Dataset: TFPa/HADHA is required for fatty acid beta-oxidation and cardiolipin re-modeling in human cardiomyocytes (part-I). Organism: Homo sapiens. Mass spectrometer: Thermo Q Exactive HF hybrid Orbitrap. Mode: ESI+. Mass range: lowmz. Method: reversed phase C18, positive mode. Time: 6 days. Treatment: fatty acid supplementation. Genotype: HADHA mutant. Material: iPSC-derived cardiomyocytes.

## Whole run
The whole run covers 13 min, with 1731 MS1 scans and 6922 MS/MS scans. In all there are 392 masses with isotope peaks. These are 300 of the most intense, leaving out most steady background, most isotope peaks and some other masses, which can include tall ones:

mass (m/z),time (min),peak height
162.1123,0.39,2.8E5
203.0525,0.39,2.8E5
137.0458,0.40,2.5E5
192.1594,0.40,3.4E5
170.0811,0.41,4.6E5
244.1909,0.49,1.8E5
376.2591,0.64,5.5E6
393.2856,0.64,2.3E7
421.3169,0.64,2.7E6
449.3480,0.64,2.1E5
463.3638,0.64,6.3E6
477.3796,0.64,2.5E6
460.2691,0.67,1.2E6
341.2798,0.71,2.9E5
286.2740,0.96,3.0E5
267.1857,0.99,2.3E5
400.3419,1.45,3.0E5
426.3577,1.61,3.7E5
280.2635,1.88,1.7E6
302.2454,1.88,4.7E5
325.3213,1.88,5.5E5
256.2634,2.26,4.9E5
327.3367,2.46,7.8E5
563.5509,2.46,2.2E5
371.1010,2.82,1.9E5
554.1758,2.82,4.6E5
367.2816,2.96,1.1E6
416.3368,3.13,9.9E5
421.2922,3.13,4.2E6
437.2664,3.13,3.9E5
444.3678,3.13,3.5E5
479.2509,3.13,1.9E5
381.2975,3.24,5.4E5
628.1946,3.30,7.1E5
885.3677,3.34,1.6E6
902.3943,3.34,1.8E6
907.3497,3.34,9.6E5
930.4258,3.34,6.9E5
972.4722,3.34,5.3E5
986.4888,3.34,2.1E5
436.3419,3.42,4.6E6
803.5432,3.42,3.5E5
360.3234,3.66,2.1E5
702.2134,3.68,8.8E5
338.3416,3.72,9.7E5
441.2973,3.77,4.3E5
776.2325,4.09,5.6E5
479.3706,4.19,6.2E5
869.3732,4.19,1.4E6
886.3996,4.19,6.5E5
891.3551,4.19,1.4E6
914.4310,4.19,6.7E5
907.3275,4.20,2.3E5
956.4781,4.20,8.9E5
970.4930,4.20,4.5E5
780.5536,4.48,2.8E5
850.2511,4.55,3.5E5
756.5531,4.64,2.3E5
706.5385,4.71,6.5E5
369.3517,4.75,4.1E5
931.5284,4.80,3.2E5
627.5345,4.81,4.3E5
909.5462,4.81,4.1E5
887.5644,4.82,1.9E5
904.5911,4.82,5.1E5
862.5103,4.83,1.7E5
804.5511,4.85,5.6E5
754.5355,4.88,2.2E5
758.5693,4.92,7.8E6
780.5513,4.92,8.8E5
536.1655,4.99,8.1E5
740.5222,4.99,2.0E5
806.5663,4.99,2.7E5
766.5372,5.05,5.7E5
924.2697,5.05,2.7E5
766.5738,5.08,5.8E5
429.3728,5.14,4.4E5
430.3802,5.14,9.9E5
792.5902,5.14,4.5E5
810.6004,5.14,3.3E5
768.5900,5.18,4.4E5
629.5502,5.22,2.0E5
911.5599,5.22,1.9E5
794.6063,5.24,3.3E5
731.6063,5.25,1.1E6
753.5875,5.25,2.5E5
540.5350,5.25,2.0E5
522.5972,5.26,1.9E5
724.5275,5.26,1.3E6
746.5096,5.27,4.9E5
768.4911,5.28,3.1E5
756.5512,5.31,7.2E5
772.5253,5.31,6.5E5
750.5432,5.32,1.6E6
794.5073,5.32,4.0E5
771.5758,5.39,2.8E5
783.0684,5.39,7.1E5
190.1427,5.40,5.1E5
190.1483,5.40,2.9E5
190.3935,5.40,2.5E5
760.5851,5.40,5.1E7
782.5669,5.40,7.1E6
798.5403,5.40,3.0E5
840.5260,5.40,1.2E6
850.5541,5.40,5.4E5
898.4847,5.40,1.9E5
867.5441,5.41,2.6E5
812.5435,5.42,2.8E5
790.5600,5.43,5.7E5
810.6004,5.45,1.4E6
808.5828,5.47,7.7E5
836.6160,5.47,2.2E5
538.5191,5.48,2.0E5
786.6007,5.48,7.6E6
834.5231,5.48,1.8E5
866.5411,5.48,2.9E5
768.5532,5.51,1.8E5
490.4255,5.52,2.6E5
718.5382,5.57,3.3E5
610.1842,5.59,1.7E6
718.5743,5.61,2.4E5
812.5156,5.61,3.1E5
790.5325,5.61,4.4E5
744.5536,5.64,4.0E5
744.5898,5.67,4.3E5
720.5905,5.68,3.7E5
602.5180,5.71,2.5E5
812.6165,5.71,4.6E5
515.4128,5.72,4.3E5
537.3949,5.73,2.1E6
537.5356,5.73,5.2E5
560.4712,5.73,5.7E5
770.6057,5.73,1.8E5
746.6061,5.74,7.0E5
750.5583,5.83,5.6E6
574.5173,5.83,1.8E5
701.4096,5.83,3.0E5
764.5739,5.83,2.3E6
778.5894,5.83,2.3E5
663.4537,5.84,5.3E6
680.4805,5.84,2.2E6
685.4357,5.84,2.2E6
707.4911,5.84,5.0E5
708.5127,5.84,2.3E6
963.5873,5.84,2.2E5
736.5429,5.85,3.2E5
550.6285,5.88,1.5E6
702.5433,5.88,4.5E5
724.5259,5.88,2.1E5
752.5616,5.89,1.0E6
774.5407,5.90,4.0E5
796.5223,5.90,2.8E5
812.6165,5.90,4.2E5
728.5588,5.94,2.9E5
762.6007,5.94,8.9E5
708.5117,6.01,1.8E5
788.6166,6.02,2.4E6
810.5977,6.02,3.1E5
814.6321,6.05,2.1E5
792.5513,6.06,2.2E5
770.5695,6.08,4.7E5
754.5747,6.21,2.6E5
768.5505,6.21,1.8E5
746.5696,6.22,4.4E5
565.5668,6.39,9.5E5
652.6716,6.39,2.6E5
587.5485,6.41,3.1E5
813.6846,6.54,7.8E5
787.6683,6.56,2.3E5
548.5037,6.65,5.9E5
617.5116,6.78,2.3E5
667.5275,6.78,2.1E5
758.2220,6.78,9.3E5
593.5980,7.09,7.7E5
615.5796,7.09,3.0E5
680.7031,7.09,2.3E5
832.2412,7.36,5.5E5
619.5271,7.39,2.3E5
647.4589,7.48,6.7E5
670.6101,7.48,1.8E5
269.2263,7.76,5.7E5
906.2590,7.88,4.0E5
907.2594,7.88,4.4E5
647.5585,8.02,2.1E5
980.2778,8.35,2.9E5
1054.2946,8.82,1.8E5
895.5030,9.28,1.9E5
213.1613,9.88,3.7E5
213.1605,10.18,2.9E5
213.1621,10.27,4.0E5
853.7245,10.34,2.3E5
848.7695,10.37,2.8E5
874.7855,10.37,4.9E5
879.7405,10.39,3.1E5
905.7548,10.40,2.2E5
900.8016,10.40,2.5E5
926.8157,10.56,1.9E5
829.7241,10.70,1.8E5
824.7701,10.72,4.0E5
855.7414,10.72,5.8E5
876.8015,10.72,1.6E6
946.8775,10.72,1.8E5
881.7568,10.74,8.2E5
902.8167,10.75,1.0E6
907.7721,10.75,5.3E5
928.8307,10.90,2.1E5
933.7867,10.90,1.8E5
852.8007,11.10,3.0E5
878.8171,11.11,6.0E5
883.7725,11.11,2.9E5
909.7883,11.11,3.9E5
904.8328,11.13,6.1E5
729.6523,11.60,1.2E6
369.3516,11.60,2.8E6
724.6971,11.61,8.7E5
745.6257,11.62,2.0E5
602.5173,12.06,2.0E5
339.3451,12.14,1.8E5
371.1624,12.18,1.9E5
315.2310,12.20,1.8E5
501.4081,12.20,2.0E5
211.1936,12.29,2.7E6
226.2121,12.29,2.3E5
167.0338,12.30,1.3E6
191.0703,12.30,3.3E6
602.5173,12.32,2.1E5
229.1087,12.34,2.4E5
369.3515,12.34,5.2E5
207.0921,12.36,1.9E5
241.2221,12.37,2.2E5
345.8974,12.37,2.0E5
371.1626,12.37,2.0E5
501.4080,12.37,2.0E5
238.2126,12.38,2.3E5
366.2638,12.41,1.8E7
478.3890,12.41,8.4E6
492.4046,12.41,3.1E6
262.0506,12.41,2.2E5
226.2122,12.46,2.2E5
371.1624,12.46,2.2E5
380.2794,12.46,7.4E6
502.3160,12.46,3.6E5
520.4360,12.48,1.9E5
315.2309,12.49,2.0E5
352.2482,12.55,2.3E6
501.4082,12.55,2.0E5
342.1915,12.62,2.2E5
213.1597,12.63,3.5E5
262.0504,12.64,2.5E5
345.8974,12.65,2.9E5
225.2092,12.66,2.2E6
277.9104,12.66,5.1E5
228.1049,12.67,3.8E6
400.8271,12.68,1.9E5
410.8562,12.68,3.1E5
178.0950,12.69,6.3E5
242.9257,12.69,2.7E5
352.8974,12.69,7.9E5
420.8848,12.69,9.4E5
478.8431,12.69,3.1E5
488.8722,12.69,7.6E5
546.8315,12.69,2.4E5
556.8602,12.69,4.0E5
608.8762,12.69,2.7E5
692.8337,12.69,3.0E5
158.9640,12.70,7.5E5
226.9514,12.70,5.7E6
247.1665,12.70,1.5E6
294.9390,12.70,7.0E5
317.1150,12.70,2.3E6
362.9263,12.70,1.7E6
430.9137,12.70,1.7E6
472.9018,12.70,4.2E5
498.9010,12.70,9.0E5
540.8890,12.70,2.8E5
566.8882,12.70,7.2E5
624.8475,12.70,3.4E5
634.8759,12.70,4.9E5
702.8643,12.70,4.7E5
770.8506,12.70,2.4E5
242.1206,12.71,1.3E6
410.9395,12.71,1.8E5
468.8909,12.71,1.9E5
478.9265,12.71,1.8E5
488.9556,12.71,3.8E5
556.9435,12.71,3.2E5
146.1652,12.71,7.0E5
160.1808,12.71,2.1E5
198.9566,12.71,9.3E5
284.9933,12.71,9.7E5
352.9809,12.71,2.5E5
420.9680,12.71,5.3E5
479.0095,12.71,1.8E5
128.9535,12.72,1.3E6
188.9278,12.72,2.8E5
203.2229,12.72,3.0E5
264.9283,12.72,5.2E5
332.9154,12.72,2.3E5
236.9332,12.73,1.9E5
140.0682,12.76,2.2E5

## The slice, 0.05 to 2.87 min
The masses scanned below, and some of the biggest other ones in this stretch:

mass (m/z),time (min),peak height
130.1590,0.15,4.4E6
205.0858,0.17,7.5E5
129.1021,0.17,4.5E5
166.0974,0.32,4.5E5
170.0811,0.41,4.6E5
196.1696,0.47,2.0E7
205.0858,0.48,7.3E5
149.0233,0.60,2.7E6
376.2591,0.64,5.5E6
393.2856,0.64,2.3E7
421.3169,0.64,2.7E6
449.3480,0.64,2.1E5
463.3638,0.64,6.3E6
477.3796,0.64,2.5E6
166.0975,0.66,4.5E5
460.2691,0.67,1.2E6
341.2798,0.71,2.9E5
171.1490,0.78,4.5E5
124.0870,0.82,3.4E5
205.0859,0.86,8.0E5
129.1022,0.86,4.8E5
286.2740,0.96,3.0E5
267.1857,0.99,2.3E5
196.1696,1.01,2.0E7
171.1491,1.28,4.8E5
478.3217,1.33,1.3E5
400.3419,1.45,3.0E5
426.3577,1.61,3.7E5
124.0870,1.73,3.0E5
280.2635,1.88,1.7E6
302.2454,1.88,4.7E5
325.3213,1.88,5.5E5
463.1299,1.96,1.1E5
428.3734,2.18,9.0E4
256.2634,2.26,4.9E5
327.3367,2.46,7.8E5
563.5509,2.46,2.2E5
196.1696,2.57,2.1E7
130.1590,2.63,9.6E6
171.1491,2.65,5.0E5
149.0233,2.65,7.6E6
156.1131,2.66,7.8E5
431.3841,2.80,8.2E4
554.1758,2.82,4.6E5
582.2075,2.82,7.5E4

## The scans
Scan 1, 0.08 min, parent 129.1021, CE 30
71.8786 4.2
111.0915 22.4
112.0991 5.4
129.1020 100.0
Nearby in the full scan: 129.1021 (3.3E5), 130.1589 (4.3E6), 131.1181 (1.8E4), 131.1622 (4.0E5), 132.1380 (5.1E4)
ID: Composition C6H13N2O+; not identified further.
Annotated peaks:
- 111.0915 = C6H11N2+ (loss of H2O)
- 129.1020 = precursor
Chance of each structure for C6H12N2O [M+H]+:
- N-(3,4,5,6-tetrahydro-2H-azepin-7-yl)hydroxylamine, ONC1=NCCCCC1, p=0.12
- something else, p=0.88

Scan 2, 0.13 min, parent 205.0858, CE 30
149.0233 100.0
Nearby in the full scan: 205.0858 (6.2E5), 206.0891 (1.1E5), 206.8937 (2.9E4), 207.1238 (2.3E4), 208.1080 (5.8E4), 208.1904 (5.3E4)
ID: Composition C12H13O3+; not identified further.
Annotated peaks:
- 149.0233 = C8H5O3+ (loss of C4H8)

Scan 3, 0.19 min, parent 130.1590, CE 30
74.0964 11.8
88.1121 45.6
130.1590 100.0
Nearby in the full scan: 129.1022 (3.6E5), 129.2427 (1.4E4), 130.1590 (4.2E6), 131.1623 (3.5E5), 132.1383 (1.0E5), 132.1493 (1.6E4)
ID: Composition C8H20N+; not identified further. Class: Organonitrogen compounds.
Annotated peaks:
- 74.0964 = C4H12N+ (loss of C4H8)
- 88.1121 = C5H14N+ (loss of C3H6)
- 130.1590 = precursor

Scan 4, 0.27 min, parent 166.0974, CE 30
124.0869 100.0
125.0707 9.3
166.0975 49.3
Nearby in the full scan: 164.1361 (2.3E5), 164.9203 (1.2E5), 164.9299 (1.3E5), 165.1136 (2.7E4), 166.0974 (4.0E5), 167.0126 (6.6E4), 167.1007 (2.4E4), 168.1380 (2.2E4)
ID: C8H12N3O+; most likely C8H11N3O as [M+H]+. No structure assigned. Class: Organonitrogen compounds.
Annotated peaks:
- 124.0869 = C6H10N3+ (loss of C2H2O)
- 125.0707 = C6H9N2O+ (loss of C2H3N)
- 166.0975 = precursor
Chance of each structure for C8H11N3O [M+H]+:
- N-(2,5-dimethylpyrimidin-4-yl)acetamide, CC(=O)Nc1nc(C)ncc1C (in silico), p=0.08
- N-(2,6-dimethylpyrimidin-4-yl)acetamide, CC(=O)Nc1cc(C)nc(C)n1 (in silico), p=0.06
- N-(4,6-dimethylpyrimidin-2-yl)acetamide, CC(=O)Nc1nc(C)cc(C)n1, p=0.06
- something else, p=0.80

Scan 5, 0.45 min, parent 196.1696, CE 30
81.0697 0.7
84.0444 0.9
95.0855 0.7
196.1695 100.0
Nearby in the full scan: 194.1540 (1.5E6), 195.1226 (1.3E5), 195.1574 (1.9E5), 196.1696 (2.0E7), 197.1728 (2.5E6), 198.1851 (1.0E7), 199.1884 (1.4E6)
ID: Composition C12H22NO+; not identified further.
Annotated peaks:
- 81.0697 = C6H9+
- 84.0444 = C4H6NO+
- 95.0855 = C7H11+
- 196.1695 = precursor

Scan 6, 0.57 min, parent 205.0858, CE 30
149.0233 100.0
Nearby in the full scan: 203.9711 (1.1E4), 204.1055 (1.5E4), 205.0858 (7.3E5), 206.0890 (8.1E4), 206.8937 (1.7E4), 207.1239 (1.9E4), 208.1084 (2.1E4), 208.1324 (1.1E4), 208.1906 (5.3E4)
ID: Composition C12H13O3+; not identified further.
Annotated peaks:
- 149.0233 = C8H5O3+ (loss of C4H8)

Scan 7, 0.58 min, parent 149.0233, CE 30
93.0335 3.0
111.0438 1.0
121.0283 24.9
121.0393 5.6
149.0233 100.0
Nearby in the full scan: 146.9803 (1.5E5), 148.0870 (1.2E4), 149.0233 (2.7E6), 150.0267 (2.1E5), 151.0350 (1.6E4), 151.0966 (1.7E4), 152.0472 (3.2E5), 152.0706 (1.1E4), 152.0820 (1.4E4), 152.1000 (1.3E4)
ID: Composition C8H5O3+; not identified further.
Annotated peaks:
- 93.0335 = C6H5O+ (loss of C2O2)
- 121.0283 = C7H5O2+ (loss of CO)
- 149.0233 = precursor

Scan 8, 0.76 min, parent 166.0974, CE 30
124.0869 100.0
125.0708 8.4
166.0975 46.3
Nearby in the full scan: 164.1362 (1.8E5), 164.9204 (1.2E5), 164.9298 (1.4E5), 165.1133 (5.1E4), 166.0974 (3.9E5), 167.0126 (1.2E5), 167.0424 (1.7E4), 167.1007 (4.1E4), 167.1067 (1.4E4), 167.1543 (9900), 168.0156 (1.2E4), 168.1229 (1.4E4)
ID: C8H12N3O+; most likely C8H11N3O as [M+H]+. No structure assigned. Class: Organonitrogen compounds.
Annotated peaks:
- 124.0869 = C6H10N3+ (loss of C2H2O)
- 125.0708 = C6H9N2O+ (loss of C2H3N)
- 166.0975 = precursor

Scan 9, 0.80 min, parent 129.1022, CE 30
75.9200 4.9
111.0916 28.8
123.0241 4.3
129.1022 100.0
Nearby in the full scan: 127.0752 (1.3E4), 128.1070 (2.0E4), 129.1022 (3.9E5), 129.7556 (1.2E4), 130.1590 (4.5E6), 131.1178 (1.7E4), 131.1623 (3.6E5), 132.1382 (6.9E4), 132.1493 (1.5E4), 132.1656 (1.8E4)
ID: Composition C6H13N2O+; not identified further.
Annotated peaks:
- 111.0916 = C6H11N2+ (loss of H2O)
- 129.1022 = precursor

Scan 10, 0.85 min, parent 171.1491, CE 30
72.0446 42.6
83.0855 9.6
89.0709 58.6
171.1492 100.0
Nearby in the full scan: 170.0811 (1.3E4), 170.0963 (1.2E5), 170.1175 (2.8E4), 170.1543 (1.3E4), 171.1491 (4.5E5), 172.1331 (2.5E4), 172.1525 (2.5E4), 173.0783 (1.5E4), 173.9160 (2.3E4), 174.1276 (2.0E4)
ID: C9H19N2O+; most likely C9H18N2O as [M+H]+. No structure assigned.
Annotated peaks:
- 72.0446 = C3H6NO+ (loss of C6H13N)
- 83.0855 = C6H11+ (loss of C3H8N2O)
- 89.0709 = C3H9N2O+ (loss of C6H10)
- 171.1492 = precursor
Chance of each structure for C9H18N2O [M+H]+:
- 3-Cyclohexyl-1,1-dimethylurea, CN(C)C(=O)NC1CCCCC1, p=0.23
- something else, p=0.77

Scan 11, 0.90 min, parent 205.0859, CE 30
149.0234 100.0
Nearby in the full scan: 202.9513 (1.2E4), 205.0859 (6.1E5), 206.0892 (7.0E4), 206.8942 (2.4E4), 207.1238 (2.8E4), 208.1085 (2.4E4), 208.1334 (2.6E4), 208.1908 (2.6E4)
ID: Composition C12H13O3+; not identified further. Possibly formed in the source.
Annotated peaks:
- 149.0234 = C8H5O3+ (loss of C4H8)

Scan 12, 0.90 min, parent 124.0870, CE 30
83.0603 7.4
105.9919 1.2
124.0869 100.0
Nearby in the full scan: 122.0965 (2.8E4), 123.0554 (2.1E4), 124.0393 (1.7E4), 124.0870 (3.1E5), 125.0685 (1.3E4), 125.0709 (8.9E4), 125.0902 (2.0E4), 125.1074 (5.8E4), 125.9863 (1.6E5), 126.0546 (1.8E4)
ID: Composition C6H10N3+; not identified further. Possibly formed in the source.
Annotated peaks:
- 83.0603 = C4H7N2+ (loss of C2H3N)
- 124.0869 = precursor

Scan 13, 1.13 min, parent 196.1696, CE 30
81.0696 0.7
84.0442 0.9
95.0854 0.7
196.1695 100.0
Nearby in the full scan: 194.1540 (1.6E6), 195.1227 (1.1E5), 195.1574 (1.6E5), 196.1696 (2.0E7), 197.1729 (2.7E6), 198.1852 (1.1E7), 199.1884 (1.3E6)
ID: Composition C12H22NO+; not identified further.
Annotated peaks:
- 81.0696 = C6H9+
- 84.0442 = C4H6NO+
- 95.0854 = C7H11+
- 196.1695 = precursor

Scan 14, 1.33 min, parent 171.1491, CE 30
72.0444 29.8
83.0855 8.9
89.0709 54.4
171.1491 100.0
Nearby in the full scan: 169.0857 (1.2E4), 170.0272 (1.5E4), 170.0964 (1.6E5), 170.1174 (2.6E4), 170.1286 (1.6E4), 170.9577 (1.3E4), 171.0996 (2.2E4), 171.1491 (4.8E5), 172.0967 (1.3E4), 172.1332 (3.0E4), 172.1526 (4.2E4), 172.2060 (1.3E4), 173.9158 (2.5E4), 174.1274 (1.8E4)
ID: C9H19N2O+; most likely C9H18N2O as [M+H]+. No structure assigned.
Annotated peaks:
- 72.0444 = C3H6NO+ (loss of C6H13N)
- 83.0855 = C6H11+ (loss of C3H8N2O)
- 89.0709 = C3H9N2O+ (loss of C6H10)
- 171.1491 = precursor
Chance of each structure for C9H18N2O [M+H]+:
- 3-Cyclohexyl-1,1-dimethylurea, CN(C)C(=O)NC1CCCCC1, p=0.23
- something else, p=0.77

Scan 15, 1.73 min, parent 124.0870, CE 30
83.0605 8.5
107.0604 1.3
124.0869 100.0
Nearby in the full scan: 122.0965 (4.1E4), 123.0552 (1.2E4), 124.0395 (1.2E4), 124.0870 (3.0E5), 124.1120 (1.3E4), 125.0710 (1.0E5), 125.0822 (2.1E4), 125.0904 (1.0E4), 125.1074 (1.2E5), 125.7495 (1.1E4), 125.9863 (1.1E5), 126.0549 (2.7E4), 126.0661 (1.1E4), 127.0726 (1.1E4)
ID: Composition C6H10N3+; not identified further. Possibly formed in the source.
Annotated peaks:
- 83.0605 = C4H7N2+ (loss of C2H3N)
- 107.0604 = C6H7N2+ (loss of NH3)
- 124.0869 = precursor

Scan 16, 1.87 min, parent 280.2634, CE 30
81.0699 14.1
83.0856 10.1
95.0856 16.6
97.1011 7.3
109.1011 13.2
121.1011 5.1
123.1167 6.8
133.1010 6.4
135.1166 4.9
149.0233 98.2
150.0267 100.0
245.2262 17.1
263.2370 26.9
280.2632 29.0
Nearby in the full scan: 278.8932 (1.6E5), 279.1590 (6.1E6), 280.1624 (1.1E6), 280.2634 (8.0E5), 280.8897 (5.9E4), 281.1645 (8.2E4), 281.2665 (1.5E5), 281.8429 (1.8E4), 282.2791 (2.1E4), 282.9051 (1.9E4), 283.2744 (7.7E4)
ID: Ion formula probably C18H34NO+. Some main peaks are unassigned, so the spectrum may be mixed. The spectrum may be mixed.

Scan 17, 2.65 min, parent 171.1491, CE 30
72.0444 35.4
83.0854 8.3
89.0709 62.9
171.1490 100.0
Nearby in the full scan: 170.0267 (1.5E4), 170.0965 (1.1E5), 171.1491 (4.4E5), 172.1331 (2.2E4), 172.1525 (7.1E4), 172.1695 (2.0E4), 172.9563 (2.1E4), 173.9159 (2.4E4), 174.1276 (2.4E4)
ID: C9H19N2O+; most likely C9H18N2O as [M+H]+. No structure assigned.
Annotated peaks:
- 72.0444 = C3H6NO+ (loss of C6H13N)
- 83.0854 = C6H11+ (loss of C3H8N2O)
- 89.0709 = C3H9N2O+ (loss of C6H10)
- 171.1490 = precursor
Chance of each structure for C9H18N2O [M+H]+:
- 3-Cyclohexyl-1,1-dimethylurea, CN(C)C(=O)NC1CCCCC1, p=0.23
- something else, p=0.77

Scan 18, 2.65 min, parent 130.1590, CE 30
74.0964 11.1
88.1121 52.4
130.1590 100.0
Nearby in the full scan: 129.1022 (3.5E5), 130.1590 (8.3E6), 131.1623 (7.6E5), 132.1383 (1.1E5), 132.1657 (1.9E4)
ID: Composition C8H20N+; not identified further. Class: Organonitrogen compounds.
Annotated peaks:
- 74.0964 = C4H12N+ (loss of C4H8)
- 88.1121 = C5H14N+ (loss of C3H6)
- 130.1590 = precursor

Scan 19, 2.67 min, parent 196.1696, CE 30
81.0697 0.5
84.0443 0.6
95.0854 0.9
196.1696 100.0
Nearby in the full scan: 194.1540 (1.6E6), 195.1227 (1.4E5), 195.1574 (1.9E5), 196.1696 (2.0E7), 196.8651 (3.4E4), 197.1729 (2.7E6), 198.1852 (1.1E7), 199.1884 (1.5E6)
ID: Composition C12H22NO+; not identified further.
Annotated peaks:
- 81.0697 = C6H9+
- 84.0443 = C4H6NO+
- 95.0854 = C7H11+
- 196.1696 = precursor

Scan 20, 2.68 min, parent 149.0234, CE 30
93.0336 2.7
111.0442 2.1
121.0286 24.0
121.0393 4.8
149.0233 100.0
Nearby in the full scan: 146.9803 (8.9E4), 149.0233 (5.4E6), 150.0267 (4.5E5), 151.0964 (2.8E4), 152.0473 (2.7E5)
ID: Composition C8H5O3+; not identified further.
Annotated peaks:
- 93.0336 = C6H5O+ (loss of C2O2)
- 121.0286 = C7H5O2+ (loss of CO)
- 149.0233 = precursor

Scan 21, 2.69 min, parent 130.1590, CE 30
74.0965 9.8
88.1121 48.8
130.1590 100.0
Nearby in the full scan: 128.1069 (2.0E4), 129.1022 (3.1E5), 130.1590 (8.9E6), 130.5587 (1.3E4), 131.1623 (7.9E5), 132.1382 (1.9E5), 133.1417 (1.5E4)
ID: Composition C8H20N+; not identified further. Class: Organonitrogen compounds.
Annotated peaks:
- 74.0965 = C4H12N+ (loss of C4H8)
- 88.1121 = C5H14N+ (loss of C3H6)
- 130.1590 = precursor

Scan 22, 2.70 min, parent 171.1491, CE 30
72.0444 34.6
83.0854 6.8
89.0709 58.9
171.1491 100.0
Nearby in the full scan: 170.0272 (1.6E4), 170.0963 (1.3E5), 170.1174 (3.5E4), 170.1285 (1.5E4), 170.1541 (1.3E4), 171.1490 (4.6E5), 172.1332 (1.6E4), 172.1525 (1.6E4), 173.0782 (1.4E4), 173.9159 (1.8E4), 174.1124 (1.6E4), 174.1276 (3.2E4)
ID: C9H19N2O+; most likely C9H18N2O as [M+H]+. No structure assigned.
Annotated peaks:
- 72.0444 = C3H6NO+ (loss of C6H13N)
- 83.0854 = C6H11+ (loss of C3H8N2O)
- 89.0709 = C3H9N2O+ (loss of C6H10)
- 171.1491 = precursor
Chance of each structure for C9H18N2O [M+H]+:
- 3-Cyclohexyl-1,1-dimethylurea, CN(C)C(=O)NC1CCCCC1, p=0.23
- something else, p=0.77

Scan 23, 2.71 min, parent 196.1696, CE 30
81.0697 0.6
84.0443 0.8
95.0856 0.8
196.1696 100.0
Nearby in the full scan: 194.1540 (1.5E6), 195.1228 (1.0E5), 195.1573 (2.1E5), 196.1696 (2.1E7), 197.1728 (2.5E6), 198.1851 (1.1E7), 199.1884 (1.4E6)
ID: Composition C12H22NO+; not identified further.
Annotated peaks:
- 81.0697 = C6H9+
- 84.0443 = C4H6NO+
- 95.0856 = C7H11+
- 196.1696 = precursor

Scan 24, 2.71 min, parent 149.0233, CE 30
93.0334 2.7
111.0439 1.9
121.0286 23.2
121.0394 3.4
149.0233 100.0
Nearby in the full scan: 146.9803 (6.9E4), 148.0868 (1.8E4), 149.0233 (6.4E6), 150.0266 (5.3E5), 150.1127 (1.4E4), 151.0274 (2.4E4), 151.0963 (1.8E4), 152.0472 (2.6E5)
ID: Composition C8H5O3+; not identified further.
Annotated peaks:
- 93.0334 = C6H5O+ (loss of C2O2)
- 121.0286 = C7H5O2+ (loss of CO)
- 149.0233 = precursor

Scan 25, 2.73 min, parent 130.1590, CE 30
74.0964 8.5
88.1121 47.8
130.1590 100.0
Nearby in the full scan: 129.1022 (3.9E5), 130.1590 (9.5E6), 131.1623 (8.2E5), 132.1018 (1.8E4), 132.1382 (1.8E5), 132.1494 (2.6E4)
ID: Composition C8H20N+; not identified further. Class: Organonitrogen compounds.
Annotated peaks:
- 74.0964 = C4H12N+ (loss of C4H8)
- 88.1121 = C5H14N+ (loss of C3H6)
- 130.1590 = precursor

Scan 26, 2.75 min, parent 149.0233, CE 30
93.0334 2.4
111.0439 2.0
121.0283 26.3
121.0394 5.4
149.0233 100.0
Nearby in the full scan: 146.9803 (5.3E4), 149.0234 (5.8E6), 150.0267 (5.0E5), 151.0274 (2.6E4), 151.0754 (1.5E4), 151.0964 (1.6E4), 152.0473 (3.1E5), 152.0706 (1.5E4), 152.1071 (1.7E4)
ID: Composition C8H5O3+; not identified further.
Annotated peaks:
- 93.0334 = C6H5O+ (loss of C2O2)
- 121.0283 = C7H5O2+ (loss of CO)
- 149.0233 = precursor

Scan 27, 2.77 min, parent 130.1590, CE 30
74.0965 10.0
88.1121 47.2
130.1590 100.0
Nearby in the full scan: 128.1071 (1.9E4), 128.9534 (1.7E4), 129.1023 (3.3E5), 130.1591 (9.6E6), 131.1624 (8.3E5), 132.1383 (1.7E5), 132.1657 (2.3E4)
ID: Composition C8H20N+; not identified further. Class: Organonitrogen compounds.
Annotated peaks:
- 74.0965 = C4H12N+ (loss of C4H8)
- 88.1121 = C5H14N+ (loss of C3H6)
- 130.1590 = precursor

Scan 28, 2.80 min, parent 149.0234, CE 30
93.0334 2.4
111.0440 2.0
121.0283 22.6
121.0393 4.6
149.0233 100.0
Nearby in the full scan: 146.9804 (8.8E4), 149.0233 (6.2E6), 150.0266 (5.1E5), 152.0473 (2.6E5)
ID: Composition C8H5O3+; not identified further.
Annotated peaks:
- 93.0334 = C6H5O+ (loss of C2O2)
- 121.0283 = C7H5O2+ (loss of CO)
- 149.0233 = precursor

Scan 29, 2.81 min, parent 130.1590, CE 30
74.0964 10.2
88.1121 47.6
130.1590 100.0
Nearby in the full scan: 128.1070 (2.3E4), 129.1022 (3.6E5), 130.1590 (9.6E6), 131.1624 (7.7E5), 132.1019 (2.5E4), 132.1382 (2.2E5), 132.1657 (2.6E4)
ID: Composition C8H20N+; not identified further. Class: Organonitrogen compounds.
Annotated peaks:
- 74.0964 = C4H12N+ (loss of C4H8)
- 88.1121 = C5H14N+ (loss of C3H6)
- 130.1590 = precursor

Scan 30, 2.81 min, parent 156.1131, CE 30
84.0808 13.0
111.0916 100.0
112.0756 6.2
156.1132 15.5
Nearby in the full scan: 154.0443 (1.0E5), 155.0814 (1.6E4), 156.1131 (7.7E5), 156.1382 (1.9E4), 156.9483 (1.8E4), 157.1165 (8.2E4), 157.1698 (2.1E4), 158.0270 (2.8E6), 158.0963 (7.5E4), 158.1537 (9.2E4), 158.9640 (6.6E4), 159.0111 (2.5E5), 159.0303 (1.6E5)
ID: C7H14N3O+; most likely C7H13N3O as [M+H]+. No structure assigned. Class: Carboxylic acids and derivatives.
Annotated peaks:
- 84.0808 = C5H10N+ (loss of C2H4N2O)
- 111.0916 = C6H11N2+ (loss of CH3NO)
- 112.0756 = C6H10NO+ (loss of CH4N2)
- 156.1132 = precursor

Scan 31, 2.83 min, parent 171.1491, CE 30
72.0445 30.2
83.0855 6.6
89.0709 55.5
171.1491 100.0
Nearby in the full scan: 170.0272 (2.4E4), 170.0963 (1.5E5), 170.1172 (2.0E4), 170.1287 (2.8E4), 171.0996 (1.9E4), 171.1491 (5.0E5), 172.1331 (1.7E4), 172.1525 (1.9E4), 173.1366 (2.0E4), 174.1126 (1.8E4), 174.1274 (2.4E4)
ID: C9H19N2O+; most likely C9H18N2O as [M+H]+. No structure assigned.
Annotated peaks:
- 72.0445 = C3H6NO+ (loss of C6H13N)
- 83.0855 = C6H11+ (loss of C3H8N2O)
- 89.0709 = C3H9N2O+ (loss of C6H10)
- 171.1491 = precursor
Chance of each structure for C9H18N2O [M+H]+:
- 3-Cyclohexyl-1,1-dimethylurea, CN(C)C(=O)NC1CCCCC1, p=0.23
- something else, p=0.77

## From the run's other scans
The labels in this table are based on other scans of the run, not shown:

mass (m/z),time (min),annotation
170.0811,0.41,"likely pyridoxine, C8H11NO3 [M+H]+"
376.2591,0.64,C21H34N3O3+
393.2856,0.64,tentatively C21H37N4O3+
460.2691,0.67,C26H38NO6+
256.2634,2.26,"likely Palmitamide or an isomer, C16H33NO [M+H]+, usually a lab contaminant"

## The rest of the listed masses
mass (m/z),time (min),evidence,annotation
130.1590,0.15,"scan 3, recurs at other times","C8H20N+ (perhaps background, or a peak's tail)"
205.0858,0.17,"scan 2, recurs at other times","C12H13O3+ (perhaps background, or a peak's tail)"
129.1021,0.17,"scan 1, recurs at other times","C6H13N2O+ (perhaps background, or a peak's tail)"
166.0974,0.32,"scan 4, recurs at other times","probably C8H11N3O [M+H]+ (perhaps background, or a peak's tail)"
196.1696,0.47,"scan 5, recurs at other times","C12H22NO+ (perhaps background, or a peak's tail)"
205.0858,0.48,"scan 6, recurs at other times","C12H13O3+ (perhaps background, or a peak's tail)"
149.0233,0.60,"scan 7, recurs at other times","C8H5O3+ (perhaps background, or a peak's tail)"
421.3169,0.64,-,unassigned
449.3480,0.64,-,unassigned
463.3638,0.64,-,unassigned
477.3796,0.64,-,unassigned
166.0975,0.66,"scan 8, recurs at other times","probably C8H11N3O [M+H]+ (perhaps background, or a peak's tail)"
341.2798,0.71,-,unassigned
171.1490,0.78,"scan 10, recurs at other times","probably C9H18N2O [M+H]+ (perhaps background, or a peak's tail)"
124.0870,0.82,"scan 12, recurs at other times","probably C6H10N3+ (perhaps background, or a peak's tail)"
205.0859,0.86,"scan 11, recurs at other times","C12H13O3+ (perhaps background, or a peak's tail)"
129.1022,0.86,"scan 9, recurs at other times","C6H13N2O+ (perhaps background, or a peak's tail)"
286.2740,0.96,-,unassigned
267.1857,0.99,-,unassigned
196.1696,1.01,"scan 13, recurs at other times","C12H22NO+ (perhaps background, or a peak's tail)"
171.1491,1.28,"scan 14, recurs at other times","probably C9H18N2O [M+H]+ (perhaps background, or a peak's tail)"
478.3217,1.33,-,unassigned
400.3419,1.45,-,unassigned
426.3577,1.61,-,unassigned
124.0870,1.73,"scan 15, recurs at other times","probably C6H10N3+ (perhaps background, or a peak's tail)"
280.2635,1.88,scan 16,tentatively C18H34NO+ (the spectrum may be mixed)
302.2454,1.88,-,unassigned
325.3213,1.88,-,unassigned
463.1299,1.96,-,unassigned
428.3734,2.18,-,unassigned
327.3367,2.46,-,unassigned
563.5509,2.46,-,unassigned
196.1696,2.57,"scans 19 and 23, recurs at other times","C12H22NO+ (perhaps background, or a peak's tail)"
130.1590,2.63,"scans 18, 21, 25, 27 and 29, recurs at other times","C8H20N+ (perhaps background, or a peak's tail)"
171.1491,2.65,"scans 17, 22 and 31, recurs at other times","probably C9H18N2O [M+H]+ (perhaps background, or a peak's tail)"
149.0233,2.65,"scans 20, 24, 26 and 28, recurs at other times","C8H5O3+ (perhaps background, or a peak's tail)"
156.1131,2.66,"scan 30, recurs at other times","probably C7H13N3O [M+H]+ (perhaps background, or a peak's tail)"
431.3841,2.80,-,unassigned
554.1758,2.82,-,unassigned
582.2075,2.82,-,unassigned